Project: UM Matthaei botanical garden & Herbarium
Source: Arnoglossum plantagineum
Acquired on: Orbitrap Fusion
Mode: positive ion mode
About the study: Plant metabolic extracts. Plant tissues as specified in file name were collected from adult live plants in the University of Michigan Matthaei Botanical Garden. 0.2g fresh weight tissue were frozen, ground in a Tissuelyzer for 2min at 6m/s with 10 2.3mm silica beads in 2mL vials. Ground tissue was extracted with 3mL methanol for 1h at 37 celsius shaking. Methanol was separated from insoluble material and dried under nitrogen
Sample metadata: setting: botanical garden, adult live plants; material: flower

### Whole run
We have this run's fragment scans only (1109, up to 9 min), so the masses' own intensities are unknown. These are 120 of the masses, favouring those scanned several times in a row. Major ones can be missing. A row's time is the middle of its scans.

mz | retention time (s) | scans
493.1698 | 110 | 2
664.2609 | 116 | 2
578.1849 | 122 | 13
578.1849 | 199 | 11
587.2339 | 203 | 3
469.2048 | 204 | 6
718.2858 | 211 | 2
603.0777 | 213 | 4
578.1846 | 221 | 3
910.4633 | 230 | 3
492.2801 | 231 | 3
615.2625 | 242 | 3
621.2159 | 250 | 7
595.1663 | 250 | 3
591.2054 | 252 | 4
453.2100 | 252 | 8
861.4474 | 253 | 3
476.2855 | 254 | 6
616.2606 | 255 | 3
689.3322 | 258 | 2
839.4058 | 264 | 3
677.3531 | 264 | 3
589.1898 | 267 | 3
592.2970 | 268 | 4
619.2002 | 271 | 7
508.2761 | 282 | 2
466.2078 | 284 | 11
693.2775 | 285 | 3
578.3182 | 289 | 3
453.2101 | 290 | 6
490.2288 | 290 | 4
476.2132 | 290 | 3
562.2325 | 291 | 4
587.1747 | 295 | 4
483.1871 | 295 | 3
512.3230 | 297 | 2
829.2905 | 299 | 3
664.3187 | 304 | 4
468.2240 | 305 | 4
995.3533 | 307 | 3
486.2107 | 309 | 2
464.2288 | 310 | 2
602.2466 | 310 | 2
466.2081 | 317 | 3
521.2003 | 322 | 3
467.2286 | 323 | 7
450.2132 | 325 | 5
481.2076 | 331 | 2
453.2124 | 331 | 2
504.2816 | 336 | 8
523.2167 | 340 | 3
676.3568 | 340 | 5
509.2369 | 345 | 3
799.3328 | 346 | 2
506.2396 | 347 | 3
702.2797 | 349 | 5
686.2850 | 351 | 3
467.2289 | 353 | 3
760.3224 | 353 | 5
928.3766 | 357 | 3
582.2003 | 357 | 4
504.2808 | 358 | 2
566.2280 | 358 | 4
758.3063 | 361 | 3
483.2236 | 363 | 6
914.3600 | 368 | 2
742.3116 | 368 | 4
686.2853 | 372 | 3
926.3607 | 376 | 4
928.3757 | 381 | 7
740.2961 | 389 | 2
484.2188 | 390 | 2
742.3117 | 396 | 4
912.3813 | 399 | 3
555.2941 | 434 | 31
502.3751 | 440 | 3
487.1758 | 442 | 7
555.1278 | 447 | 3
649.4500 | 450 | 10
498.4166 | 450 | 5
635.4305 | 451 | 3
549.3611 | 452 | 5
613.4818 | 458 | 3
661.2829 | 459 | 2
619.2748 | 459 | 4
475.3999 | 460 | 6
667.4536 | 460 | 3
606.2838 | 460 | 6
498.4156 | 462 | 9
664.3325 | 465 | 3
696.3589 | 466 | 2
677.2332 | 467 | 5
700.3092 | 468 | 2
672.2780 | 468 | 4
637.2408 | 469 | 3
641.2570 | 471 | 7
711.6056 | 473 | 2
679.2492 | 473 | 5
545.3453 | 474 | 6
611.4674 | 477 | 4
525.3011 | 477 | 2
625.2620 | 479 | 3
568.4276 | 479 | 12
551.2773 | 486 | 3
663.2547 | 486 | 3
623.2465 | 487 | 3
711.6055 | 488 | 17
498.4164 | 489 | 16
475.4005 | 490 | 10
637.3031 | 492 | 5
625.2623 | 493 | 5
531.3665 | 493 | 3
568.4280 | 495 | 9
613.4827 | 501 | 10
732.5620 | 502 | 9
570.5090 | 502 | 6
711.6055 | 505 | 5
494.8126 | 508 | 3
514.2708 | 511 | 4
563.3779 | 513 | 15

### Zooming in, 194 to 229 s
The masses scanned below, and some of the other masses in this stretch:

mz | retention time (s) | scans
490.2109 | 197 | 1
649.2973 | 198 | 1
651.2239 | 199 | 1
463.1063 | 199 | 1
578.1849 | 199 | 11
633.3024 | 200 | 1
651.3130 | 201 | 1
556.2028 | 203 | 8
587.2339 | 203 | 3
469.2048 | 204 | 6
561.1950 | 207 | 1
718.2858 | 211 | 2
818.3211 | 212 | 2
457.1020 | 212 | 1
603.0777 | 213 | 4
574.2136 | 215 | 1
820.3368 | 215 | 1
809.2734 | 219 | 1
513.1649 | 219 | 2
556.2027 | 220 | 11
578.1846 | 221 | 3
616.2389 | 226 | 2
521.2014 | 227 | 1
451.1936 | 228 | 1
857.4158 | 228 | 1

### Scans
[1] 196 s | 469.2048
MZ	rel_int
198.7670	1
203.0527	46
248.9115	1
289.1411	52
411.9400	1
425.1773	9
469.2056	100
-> Ion C21H34NaO10+, likely [M+Na]+ of C21H34O10; structure open. Class: Prenol lipids.

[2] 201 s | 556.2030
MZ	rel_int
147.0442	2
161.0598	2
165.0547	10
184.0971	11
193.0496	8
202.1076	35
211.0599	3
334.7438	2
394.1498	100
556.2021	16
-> Mass differences fit C6H10O5 to 394.1498. Ion C25H34NO13+, likely [M+H]+ of C25H33NO13; structure open.

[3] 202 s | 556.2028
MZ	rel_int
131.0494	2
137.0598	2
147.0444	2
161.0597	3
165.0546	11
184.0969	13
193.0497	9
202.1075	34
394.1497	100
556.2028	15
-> Tentative composition C25H34NO13+.

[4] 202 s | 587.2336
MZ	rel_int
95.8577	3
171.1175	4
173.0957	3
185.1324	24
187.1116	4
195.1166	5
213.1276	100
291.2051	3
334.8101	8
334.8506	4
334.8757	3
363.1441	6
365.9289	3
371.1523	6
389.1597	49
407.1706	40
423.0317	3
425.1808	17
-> Ion C27H39O14+, likely [M+H]+ of C27H38O14; structure open.

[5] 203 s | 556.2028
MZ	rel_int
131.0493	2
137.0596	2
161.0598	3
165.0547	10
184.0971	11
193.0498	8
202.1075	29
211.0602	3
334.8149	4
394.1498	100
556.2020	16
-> Composition C25H34NO13+; not identified further.

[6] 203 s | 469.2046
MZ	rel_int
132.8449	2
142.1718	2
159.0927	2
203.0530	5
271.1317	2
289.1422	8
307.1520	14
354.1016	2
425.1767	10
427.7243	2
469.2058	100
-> Ion C21H34NaO10+, likely [M+Na]+ of C21H34O10; structure open.

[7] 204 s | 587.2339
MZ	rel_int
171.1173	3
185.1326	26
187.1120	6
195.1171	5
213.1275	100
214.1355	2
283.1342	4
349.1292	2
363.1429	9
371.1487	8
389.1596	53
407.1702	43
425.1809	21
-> Mass differences fit C6H10O5 to 425.1809, C6H12O6 to 407.1702. Ion C27H39O14+, likely [M+H]+ of C27H38O14; structure open.

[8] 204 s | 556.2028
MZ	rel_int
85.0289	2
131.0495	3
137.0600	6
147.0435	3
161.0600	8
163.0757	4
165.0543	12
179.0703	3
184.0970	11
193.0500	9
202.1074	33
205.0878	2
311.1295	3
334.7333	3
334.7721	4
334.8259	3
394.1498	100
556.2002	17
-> Composition C25H34NO13+; not identified further.

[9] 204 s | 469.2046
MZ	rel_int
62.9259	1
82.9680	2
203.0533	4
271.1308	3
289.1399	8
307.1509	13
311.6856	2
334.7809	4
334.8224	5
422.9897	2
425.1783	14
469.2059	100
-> Mass differences fit C6H10O5 to 307.1509, C6H12O6 to 289.1399. Ion C21H34NaO10+, likely [M+Na]+ of C21H34O10; structure open.

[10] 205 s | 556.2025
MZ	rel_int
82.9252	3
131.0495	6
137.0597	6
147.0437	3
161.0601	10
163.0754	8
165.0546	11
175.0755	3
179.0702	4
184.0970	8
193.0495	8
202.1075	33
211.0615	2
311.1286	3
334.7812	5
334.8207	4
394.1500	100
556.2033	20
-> Composition C25H34NO13+; not identified further.

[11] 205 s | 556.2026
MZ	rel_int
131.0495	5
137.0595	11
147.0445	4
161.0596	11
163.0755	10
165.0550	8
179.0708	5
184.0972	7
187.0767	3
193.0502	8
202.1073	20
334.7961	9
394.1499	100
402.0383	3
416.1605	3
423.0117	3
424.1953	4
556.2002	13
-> Composition C25H34NO13+; not identified further.

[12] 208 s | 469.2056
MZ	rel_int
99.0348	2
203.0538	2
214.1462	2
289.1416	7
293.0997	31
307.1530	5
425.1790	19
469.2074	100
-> Mass differences fit C6H10O5 to 307.1530, C6H12O6 to 289.1416. Ion C21H34NaO10+, likely [M+Na]+ of C21H34O10; structure open. A better scan would help confirm this.

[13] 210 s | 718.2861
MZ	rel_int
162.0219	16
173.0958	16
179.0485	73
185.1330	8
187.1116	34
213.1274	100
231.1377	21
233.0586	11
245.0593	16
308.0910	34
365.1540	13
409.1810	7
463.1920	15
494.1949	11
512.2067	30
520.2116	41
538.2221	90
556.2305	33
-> Mass differences fit C6H12O6 to 538.2221. Formula candidates: C34H49NNaO12S+ 0.08.

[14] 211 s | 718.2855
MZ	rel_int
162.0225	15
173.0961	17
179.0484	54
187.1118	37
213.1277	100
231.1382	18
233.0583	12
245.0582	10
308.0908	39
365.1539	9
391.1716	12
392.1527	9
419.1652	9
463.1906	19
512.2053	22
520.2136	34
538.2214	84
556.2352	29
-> Mass differences fit C6H10O5 to 556.2352, C6H12O6 to 538.2214.

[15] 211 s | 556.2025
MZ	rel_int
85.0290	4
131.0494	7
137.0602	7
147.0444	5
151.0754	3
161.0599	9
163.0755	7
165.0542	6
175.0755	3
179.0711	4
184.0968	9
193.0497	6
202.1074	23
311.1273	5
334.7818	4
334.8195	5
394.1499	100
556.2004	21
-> Composition C25H34NO13+; not identified further.

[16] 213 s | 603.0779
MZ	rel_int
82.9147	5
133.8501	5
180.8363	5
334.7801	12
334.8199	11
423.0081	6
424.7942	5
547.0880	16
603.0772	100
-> Reads as inorganic or metal-containing ion.

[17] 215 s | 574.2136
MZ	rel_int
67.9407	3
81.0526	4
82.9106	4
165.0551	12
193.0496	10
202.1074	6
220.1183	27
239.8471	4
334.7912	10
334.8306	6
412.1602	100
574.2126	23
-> Mass differences fit C6H10O5 to 412.1602. Tentative composition C25H36NO14+. Another ion of the same compound would help confirm this.

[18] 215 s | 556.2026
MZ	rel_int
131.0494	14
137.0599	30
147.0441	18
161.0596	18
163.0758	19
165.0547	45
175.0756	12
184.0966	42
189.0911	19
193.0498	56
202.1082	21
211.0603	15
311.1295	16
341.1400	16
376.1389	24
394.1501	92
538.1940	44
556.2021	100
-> Composition C25H34NO13+; not identified further.

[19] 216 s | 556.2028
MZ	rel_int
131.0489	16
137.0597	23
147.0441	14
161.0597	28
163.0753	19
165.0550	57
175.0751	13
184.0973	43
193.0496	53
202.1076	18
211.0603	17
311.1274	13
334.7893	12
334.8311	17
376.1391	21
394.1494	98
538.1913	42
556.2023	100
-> Composition C25H34NO13+; not identified further.

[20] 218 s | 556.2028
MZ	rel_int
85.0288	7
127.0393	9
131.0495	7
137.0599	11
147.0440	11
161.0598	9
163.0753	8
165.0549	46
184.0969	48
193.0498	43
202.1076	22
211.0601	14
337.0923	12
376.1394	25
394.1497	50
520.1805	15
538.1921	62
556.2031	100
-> Composition C25H34NO13+; not identified further.

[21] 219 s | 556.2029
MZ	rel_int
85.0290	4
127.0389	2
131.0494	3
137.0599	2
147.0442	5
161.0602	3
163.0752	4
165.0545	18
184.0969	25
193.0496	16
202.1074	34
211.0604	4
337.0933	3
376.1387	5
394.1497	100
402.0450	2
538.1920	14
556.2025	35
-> Tentative composition C25H34NO13+.

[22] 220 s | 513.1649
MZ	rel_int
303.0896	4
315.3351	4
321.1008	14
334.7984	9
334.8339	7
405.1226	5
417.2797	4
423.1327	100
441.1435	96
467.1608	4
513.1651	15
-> Formula candidates: C29H25N2O7+ 0.43; C25H31NaO8P+ 0.26; C21H29N4O9S+ 0.08.

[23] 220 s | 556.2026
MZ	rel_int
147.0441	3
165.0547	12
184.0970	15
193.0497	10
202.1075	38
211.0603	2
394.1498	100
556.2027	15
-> Tentative composition C25H34NO13+.

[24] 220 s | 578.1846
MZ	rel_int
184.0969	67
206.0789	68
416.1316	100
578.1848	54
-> Mass differences fit C6H10O5 to 416.1316. Tentative composition C25H33NNaO13+.

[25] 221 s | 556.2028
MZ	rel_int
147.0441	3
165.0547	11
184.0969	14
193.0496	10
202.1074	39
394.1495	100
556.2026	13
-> Tentative composition C25H34NO13+.

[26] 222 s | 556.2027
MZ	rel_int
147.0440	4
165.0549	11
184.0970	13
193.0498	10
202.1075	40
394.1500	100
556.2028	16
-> Tentative composition C25H34NO13+.

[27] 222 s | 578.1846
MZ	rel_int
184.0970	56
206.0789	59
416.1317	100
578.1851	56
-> Mass differences fit C6H10O5 to 416.1317. Tentative composition C25H33NNaO13+.

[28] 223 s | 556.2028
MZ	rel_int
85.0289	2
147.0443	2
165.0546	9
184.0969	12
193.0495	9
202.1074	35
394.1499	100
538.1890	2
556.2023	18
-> Tentative composition C25H34NO13+.

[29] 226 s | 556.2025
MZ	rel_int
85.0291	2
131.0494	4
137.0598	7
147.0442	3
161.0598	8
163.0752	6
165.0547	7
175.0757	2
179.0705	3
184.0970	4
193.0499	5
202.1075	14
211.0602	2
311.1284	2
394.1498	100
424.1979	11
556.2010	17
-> Composition C25H34NO13+; not identified further.

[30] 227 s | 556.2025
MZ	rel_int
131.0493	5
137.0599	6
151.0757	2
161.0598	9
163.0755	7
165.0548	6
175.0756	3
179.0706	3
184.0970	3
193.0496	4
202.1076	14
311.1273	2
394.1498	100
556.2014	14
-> Composition C25H34NO13+; not identified further.

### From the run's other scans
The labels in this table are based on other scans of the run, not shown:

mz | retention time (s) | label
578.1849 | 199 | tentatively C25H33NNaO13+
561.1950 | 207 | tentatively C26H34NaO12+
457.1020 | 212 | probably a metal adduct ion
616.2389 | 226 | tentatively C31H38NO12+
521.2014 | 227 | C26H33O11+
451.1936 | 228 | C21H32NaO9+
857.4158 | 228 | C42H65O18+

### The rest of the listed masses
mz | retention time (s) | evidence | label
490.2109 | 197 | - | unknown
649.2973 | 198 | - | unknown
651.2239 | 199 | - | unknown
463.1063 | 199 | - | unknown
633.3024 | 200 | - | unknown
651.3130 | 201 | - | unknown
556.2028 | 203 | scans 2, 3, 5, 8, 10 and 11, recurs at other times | probably C25H33NO13 [M+H]+ (perhaps background, or a peak's tail)
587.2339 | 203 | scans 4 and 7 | probably C27H38O14 [M+H]+
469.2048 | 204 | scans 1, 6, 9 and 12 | probably C21H34O10 [M+Na]+
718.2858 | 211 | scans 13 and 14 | unknown
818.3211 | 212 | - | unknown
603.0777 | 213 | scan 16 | probably an inorganic or metal-containing ion
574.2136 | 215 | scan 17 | tentatively C25H36NO14+
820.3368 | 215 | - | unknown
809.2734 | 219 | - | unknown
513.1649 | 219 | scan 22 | unknown
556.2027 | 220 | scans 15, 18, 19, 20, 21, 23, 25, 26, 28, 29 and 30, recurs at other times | C25H34NO13+ (perhaps background, or a peak's tail)
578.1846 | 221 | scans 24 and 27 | tentatively C25H33NNaO13+